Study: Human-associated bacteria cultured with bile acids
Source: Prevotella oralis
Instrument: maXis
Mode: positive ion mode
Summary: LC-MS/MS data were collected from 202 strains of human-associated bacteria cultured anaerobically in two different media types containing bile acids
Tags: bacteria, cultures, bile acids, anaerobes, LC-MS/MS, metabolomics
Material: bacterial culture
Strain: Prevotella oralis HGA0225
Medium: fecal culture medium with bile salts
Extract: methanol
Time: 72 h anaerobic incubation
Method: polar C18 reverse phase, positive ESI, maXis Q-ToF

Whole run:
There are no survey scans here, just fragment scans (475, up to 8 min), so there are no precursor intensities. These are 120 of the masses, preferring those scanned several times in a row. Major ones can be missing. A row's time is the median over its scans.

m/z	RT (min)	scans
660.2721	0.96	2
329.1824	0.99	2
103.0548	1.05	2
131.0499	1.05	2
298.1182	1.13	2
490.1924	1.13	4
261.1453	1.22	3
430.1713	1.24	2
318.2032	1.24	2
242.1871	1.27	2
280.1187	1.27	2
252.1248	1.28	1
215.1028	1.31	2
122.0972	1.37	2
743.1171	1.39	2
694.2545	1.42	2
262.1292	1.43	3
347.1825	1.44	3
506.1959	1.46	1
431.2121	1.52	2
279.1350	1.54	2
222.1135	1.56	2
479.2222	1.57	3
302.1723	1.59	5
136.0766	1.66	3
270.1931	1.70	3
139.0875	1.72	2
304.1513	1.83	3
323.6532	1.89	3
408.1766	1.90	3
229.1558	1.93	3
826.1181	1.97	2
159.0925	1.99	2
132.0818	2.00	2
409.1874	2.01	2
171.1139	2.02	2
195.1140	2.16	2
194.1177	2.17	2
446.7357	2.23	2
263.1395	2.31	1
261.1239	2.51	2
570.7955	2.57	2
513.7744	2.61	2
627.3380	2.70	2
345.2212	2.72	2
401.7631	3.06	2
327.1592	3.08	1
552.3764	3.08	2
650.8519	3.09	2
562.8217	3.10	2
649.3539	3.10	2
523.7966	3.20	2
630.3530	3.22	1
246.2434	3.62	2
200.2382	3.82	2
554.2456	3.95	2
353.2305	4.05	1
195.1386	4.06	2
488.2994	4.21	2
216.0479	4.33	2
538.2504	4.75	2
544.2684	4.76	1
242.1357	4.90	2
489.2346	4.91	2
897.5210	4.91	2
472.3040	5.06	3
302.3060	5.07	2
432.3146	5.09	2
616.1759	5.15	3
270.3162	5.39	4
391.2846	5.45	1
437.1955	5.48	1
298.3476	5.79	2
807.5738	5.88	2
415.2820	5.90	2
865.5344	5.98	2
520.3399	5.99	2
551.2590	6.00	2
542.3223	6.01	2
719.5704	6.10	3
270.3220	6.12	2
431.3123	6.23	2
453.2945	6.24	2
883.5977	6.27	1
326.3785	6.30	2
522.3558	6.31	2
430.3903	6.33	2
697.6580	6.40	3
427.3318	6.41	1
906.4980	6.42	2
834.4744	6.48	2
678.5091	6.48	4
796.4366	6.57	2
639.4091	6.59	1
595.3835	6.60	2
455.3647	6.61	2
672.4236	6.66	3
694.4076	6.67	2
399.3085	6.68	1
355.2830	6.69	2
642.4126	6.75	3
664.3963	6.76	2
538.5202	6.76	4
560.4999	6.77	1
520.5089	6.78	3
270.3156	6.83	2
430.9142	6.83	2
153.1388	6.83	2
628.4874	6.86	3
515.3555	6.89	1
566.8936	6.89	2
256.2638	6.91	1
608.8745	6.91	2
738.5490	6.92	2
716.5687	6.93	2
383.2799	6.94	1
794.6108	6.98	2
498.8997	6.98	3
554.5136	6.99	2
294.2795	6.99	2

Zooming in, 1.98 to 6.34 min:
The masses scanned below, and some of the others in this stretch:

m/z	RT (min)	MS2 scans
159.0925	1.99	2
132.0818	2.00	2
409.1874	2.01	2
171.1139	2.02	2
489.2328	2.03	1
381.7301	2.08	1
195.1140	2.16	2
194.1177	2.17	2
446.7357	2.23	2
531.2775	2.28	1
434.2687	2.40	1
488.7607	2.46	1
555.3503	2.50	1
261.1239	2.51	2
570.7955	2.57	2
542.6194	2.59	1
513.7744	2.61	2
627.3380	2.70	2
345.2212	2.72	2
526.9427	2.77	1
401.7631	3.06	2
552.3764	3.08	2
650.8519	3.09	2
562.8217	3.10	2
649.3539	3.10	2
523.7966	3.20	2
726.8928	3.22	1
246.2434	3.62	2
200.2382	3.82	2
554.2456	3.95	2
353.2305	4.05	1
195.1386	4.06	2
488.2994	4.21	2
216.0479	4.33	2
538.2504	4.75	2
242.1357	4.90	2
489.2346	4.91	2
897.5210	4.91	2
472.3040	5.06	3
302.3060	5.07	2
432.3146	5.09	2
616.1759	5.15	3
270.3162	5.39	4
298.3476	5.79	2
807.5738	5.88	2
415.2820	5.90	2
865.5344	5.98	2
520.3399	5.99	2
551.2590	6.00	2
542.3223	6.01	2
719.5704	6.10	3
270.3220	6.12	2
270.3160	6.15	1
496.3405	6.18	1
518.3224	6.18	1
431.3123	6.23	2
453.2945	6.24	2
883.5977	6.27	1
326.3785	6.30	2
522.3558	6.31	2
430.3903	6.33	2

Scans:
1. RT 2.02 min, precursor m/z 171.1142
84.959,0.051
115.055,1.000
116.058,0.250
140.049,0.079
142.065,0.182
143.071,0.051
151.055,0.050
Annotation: Tentative composition C8H15N2O2+. Much of the strong signal is not assigned to this ion.

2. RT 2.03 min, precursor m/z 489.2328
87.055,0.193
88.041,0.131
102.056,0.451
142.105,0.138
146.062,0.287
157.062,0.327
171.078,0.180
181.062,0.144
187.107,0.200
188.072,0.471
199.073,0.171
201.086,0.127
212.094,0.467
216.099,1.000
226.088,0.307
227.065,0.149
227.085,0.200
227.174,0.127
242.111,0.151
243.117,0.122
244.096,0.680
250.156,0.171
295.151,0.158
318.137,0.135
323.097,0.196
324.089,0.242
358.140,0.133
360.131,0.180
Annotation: Fragments with one fitting formula: 102.056 C4H8NO2+, 88.041 C3H6NO2+, 87.055 C3H7N2O+.

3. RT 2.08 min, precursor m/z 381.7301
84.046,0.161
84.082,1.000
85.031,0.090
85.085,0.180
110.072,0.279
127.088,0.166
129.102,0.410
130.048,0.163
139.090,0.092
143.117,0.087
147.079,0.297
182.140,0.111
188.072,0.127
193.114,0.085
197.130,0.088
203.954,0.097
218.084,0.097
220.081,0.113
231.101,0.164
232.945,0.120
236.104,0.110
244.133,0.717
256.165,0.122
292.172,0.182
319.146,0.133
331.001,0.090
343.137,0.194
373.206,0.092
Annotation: Fragments with one fitting formula: 84.082 C5H10N+.

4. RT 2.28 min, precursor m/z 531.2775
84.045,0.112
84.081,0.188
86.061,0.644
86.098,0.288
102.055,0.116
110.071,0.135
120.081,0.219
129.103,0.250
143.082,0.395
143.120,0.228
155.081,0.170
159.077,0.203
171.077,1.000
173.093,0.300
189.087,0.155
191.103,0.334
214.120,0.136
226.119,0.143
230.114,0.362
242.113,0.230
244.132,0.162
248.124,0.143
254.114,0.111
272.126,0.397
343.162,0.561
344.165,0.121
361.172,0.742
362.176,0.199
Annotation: C22H39N6O9+; most likely C22H38N6O9 as [M+H]+. No structure assigned. Likely class: Carboxylic acids and derivatives.
Fragment ions:
- 84.045 C4H6NO+
- 84.081 C5H10N+
- 86.061 C4H8NO+
- 86.098 C5H12N+
- 102.055 C4H8NO2+
- 110.071 C5H8N3+
- 120.081 C8H10N+
- 129.103 C6H13N2O+
- 143.082 C6H11N2O2+
- 143.120 C7H15N2O+
- 159.077 C6H11N2O3+
- 171.077 C7H11N2O3+
- 173.093 C7H13N2O3+
- 214.120 C9H16N3O3+
- 226.119 C10H16N3O3+
- 230.114 C9H16N3O4+
- 248.124 C9H18N3O5+
- 254.114 C11H16N3O4+
- 272.126 C11H18N3O5+
- 343.162 C14H23N4O6+

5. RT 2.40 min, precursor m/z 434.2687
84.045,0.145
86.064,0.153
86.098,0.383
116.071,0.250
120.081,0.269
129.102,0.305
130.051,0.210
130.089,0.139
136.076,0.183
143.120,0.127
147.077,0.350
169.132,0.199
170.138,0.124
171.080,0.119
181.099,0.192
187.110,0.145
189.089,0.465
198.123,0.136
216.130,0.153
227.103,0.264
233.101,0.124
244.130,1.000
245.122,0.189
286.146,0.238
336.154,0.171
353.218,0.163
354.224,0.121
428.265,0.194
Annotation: Fragments with one fitting formula: 130.051 C5H8NO3+, 120.081 C8H10N+, 116.071 C5H10NO2+, 86.098 C5H12N+.

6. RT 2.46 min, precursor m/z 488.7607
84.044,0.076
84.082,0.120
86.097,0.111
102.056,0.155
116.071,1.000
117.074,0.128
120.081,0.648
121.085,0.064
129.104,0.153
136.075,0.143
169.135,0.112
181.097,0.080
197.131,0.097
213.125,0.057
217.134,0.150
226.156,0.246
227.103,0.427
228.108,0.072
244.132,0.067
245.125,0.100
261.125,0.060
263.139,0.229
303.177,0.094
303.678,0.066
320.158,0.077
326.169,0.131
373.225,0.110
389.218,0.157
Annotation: Fragments with one fitting formula: 116.071 C5H10NO2+, 102.056 C4H8NO2+, 86.097 C5H12N+, 84.082 C5H10N+.

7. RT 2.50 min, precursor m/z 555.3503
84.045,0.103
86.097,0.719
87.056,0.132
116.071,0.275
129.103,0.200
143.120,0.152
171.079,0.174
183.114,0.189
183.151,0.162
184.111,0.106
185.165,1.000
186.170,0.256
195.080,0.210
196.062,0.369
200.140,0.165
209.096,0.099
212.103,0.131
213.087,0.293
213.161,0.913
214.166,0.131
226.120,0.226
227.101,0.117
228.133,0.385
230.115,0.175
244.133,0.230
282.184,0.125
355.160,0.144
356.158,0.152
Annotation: C26H47N6O7+; most likely C26H46N6O7 as [M+H]+. No structure assigned. Likely class: Polypeptides.
Fragment ions:
- 84.045 C4H6NO+
- 86.097 C5H12N+
- 87.056 C3H7N2O+
- 116.071 C5H10NO2+
- 129.103 C6H13N2O+
- 183.114 C9H15N2O2+
- 183.151 C10H19N2O+
- 185.165 C10H21N2O+
- 200.140 C9H18N3O2+
- 209.096 C15H13O+
- 213.087 C9H13N2O4+
- 213.161 C11H21N2O2+
- 226.120 C10H16N3O3+
- 227.101 C5H15N4O6+
- 228.133 C5H18N5O5+
- 230.115 C9H16N3O4+
- 244.133 C15H18NO2+
- 355.160 C15H23N4O6+
- 356.158 C14H22N5O6+

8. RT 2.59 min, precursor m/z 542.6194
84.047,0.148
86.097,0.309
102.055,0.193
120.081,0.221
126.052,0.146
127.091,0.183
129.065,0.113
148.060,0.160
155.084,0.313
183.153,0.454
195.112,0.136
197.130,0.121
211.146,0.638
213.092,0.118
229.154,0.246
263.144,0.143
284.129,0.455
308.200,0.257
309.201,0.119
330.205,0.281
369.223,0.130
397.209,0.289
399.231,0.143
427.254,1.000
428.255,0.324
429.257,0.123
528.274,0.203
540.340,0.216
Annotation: Fragments with one fitting formula: 102.055 C4H8NO2+, 86.097 C5H12N+.

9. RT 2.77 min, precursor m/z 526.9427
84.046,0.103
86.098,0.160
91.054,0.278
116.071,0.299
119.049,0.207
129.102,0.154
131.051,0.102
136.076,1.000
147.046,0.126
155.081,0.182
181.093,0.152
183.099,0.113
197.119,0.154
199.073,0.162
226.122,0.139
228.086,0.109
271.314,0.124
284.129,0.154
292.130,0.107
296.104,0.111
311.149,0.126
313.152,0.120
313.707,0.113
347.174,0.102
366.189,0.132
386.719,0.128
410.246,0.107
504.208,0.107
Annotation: Fragments with one fitting formula: 116.071 C5H10NO2+, 86.098 C5H12N+, 84.046 C4H6NO+.

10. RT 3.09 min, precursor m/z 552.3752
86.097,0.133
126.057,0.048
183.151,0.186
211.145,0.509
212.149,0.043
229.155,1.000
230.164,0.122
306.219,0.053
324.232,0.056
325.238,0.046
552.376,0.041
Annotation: C28H50N5O6+; most likely C28H49N5O6 as [M+H]+. No structure assigned.
Ranked candidates for C28H49N5O6 [M+H]+:
- CC(C)CC(N)C(=O)N1CCCC1C(=O)NC(CC(C)C)C(=O)N1CCCC1C(=O)NC(CC(C)C)C(=O)O, p=33%
- CCC(C)C(N)C(=O)N1CCCC1C(=O)NC(C(=O)N1CCCC1C(=O)NC(C(=O)O)C(C)CC)C(C)CC (in silico), p=10%
- not listed, p=57%
Fragment ions:
- 86.097 C5H12N+
- 126.057 C6H8NO2+
- 183.151 C10H19N2O+
- 211.145 C11H19N2O2+
- 229.155 C11H21N2O3+
- 306.219 C17H28N3O2+
- 324.232 C17H30N3O3+
- 552.376 C28H50N5O6+ precursor

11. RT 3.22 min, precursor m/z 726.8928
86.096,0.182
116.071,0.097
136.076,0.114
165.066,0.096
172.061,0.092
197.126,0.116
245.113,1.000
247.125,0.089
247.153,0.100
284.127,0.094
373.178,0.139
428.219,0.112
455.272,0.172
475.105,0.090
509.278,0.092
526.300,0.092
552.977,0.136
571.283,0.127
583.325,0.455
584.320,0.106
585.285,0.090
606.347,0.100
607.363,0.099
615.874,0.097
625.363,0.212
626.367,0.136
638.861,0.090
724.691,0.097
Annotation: Fragments with one fitting formula: 116.071 C5H10NO2+, 86.096 C5H12N+.

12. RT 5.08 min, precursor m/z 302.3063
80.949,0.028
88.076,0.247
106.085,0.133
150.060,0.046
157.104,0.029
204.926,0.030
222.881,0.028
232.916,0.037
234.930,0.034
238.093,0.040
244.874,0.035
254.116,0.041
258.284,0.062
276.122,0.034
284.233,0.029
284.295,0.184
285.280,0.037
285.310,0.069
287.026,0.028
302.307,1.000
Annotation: C18H40NO2+; most likely C18H39NO2 as [M+H]+. No structure assigned.
Ranked candidates:
- 2,2'-(Tetradecylimino)diethanol, CCCCCCCCCCCCCCN(CCO)CCO as [M+H]+, p=22%
- stearic acid, CCCCCCCCCCCCCCCCCC(=O)O as [M+NH4]+, p=10%
- not listed, p=68%
Fragment ions:
- 88.076 C4H10NO+
- 106.085 C4H12NO2+
- 284.295 C18H38NO+ loss of H2O
- 285.280 C18H37O2+ loss of NH3
- 302.307 C18H40NO2+ precursor

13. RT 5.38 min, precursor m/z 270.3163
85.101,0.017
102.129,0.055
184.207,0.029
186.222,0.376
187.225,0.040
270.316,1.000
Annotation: Ion formula C18H40N+; adduct and structure open. Likely class: Organonitrogen compounds.
Fragment ions:
- 85.101 C6H13+
- 102.129 C6H16N+
- 184.207 C12H26N+ loss of C6H14
- 186.222 C12H28N+ loss of C6H12
- 270.316 C18H40N+ precursor

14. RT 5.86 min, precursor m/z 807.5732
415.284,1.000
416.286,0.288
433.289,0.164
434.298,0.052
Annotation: Ion formula C48H80NaO8+; adduct and structure open. Likely class: Steroids and steroid derivatives.

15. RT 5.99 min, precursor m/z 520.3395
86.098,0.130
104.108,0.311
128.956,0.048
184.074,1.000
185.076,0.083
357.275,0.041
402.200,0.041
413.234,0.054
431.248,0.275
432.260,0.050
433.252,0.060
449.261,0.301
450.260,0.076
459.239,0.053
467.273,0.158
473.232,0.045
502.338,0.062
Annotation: [M+H]+ of LPC 18:2, C26H50NO7P (rule-based lipid annotation).
Fragment ions:
- 86.098 C5H12N+
- 104.108 C5H14NO+
- 184.074 C5H15NO4P+
- 450.260 C21H41NO7P+ loss of C5H10

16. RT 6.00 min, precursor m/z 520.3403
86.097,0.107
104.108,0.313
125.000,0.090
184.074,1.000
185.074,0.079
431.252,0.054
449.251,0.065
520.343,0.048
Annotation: LPC 18:2, C26H50NO7P, [M+H]+; lysophosphatidylcholine by its class-specific fragments.
Fragment ions:
- 86.097 C5H12N+
- 104.108 C5H14NO+
- 125.000 C2H6O4P+
- 184.074 C5H15NO4P+
- 520.343 C26H51NO7P+ precursor

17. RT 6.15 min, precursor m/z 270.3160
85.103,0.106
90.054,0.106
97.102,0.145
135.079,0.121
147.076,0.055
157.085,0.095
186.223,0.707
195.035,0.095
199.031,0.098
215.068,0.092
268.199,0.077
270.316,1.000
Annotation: Ion formula C18H40N+; adduct and structure open. Likely class: Organonitrogen compounds.
Fragment ions:
- 85.103 C6H13+
- 97.102 C7H13+
- 186.223 C12H28N+ loss of C6H12
- 270.316 C18H40N+ precursor

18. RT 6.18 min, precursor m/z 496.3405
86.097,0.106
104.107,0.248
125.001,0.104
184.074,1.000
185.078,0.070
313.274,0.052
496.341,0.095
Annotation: Fragments are those of a lysophosphatidylcholine. Mass fits LPC 16:0, C24H50NO7P, as [M+H]+.
Fragment ions:
- 86.097 C5H12N+
- 104.107 C5H14NO+
- 125.001 C2H6O4P+
- 184.074 C5H15NO4P+
- 313.274 C19H37O3+
- 496.341 C24H51NO7P+ precursor

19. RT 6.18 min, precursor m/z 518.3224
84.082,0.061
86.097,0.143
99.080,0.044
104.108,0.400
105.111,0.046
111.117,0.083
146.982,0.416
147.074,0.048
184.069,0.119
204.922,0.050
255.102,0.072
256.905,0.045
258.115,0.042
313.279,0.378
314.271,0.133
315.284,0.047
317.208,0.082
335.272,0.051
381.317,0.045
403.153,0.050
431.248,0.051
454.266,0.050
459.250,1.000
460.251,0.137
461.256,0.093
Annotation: Comes out with scan 18, and together they fit one molecule, C24H50NO7P, as [M+H]+ there and [M+Na]+ here. Lipid LPC 16:0 (C24H50NO7P, [M+Na]+); chains and positions are not fixed.
Fragment ions:
- 84.082 C5H10N+
- 86.097 C5H12N+
- 99.080 C6H11O+
- 104.108 C5H14NO+
- 111.117 C8H15+
- 146.982 C2H5NaO4P+
- 314.271 C18H36NO3+
- 381.317 C20H46O4P+
- 459.250 C21H41NaO7P+ loss of C3H9N

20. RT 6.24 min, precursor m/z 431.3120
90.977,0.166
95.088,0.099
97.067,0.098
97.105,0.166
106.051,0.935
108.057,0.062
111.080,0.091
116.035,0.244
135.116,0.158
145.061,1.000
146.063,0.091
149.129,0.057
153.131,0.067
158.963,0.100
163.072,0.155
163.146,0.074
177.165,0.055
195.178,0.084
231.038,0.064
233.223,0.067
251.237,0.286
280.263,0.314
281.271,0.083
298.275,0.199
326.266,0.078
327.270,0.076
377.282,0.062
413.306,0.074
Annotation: Tentatively N-3-hydroxy-13-methyl-hexadecanoyl glycyl-serine, CC(C)CCCCCCCCCCCC(O)CC(=O)NCC(=O)NC(CO)C(=O)O or a related isomer (C22H42N2O6, [M+H]+). Likely class: Carboxylic acids and derivatives.
Fragment ions:
- 97.067 C6H9O+
- 106.051 C3H8NO3+
- 111.080 C7H11O+
- 116.035 C4H6NO3+
- 145.061 C5H9N2O3+
- 149.129 C6H17N2O2+
- 163.072 C5H11N2O4+
- 163.146 C7H19N2O2+
- 177.165 C13H21+
- 233.223 C12H29N2O2+
- 251.237 C17H31O+
- 280.263 C18H34NO+
- 298.275 C18H36NO2+
- 377.282 C22H37N2O3+ loss of 3 H2O
- 413.306 C22H41N2O5+ loss of H2O

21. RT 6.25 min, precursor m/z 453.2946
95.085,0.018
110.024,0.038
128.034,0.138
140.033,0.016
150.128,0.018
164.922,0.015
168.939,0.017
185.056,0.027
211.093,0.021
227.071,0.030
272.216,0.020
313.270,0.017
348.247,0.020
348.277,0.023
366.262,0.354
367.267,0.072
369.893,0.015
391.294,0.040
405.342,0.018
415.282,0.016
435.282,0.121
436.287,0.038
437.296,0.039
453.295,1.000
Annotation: Elutes with scan 20, and together they fit one molecule, C22H42N2O6, as [M+H]+ there and [M+Na]+ here. The ion is then C22H42N2NaO6+.
Fragment ions:
- 110.024 C5H4NO2+
- 128.034 C5H6NO3+
- 140.033 C4H7NNaO3+
- 150.128 C10H16N+
- 348.277 C18H38NO5+
- 391.294 C21H40N2NaO3+ loss of CH2O3
- 435.282 C22H40N2NaO5+ loss of H2O
- 453.295 C22H42N2NaO6+ precursor

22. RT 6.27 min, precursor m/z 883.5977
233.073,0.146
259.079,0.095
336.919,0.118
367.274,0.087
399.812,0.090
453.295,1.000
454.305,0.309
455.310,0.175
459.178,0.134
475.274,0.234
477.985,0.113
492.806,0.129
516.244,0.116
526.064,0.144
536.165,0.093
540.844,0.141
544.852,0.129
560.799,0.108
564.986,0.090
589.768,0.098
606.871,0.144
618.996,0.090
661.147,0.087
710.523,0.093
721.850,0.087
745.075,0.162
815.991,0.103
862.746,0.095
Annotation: Elutes with scan 20, and the two masses fit one molecule, C22H42N2O6, as [M+H]+ there and [2M+Na]+ here. So this ion is probably C44H84N4NaO12+.

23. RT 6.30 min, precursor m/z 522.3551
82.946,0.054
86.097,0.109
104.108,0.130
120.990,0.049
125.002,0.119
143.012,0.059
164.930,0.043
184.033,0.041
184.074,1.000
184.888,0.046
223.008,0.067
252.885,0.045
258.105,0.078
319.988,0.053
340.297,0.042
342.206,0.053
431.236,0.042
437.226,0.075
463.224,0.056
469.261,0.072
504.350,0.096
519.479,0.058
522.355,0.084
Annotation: Fragments are those of a lysophosphatidylcholine. Mass fits LPC 18:1, C26H52NO7P, as [M+H]+.
Fragment ions:
- 86.097 C5H12N+
- 104.108 C5H14NO+
- 125.002 C2H6O4P+
- 143.012 C2H8O5P+
- 184.074 C5H15NO4P+
- 342.206 C14H33NO6P+
- 504.350 C26H51NO6P+ loss of H2O
- 522.355 C26H53NO7P+ precursor

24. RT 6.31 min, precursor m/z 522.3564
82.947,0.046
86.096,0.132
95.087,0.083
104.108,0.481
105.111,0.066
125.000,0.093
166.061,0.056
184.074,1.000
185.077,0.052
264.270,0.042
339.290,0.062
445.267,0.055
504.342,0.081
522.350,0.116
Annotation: [M+H]+ of LPC 18:1, C26H52NO7P (rule-based lipid annotation).
Fragment ions:
- 86.096 C5H12N+
- 95.087 C7H11+
- 104.108 C5H14NO+
- 125.000 C2H6O4P+
- 184.074 C5H15NO4P+
- 264.270 C18H34N+
- 339.290 C21H39O3+

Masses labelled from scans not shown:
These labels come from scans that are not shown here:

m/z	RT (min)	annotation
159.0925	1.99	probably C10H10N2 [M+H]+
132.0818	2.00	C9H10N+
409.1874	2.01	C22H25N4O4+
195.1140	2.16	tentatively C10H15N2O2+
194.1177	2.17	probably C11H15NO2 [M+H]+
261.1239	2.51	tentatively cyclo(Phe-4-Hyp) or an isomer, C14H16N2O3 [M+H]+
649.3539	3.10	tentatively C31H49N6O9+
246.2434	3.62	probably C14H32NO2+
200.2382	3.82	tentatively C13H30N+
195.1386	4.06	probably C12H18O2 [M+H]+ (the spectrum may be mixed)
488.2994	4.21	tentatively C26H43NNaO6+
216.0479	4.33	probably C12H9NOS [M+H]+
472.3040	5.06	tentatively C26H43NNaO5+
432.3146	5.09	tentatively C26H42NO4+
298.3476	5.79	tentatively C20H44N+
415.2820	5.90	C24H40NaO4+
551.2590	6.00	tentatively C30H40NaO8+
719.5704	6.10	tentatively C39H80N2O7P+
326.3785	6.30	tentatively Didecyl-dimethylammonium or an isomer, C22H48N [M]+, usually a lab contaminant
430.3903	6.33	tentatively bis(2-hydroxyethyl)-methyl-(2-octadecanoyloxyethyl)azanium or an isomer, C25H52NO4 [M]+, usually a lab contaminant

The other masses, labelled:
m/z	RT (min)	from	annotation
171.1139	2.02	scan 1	tentatively C8H15N2O2+ (the spectrum may be mixed)
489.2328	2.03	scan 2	unassigned
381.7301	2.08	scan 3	unassigned
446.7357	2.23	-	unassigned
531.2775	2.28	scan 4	probably C22H38N6O9 [M+H]+
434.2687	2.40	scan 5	unassigned
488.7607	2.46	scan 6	unassigned
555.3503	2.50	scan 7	probably C26H46N6O7 [M+H]+
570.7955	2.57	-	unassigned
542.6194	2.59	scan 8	unassigned
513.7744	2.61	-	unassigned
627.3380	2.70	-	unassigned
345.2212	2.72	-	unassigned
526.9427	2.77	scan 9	unassigned
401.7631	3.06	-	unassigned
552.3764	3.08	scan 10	probably C28H49N5O6 [M+H]+
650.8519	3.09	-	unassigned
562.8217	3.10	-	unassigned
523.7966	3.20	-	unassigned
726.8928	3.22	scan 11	unassigned
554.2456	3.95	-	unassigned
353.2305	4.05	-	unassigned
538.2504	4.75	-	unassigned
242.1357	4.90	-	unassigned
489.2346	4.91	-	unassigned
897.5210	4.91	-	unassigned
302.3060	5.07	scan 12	probably C18H39NO2 [M+H]+
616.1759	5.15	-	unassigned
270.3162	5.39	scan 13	C18H40N+
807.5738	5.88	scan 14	C48H80NaO8+
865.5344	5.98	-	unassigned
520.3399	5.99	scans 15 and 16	LPC 18:2, C26H50NO7P [M+H]+
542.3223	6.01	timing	probably [M+Na]+ of the molecule that gives 520.3399 (LPC 18:2)
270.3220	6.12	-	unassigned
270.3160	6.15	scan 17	C18H40N+
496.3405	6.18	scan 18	LPC 16:0, C24H50NO7P [M+H]+
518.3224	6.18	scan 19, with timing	probably [M+Na]+ of the molecule that gives 496.3405 (LPC 16:0)
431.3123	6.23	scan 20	tentatively N-3-hydroxy-13-methyl-hexadecanoyl glycyl-serine or an isomer, C22H42N2O6 [M+H]+
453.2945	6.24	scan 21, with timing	probably [M+Na]+ of the molecule that gives 431.3123 (C22H42N2O6)
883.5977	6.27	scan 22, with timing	probably [2M+Na]+ of the molecule that gives 431.3123 (C22H42N2O6)
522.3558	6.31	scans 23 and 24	LPC 18:1, C26H52NO7P [M+H]+

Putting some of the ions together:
- At 5.99 min, 2 masses probably come from one molecule, LPC 18:2 (C26H50NO7P): 520.3399 [M+H]+ and 542.3223 [M+Na]+.
- At 6.18 min, 2 masses probably come from one molecule, LPC 16:0 (C24H50NO7P): 496.3405 [M+H]+ and 518.3224 [M+Na]+.
- At 6.23 min, 3 masses probably come from one molecule, tentatively N-3-hydroxy-13-methyl-hexadecanoyl glycyl-serine or an isomer (C22H42N2O6): 431.3123 [M+H]+, 453.2945 [M+Na]+ and 883.5977 [2M+Na]+.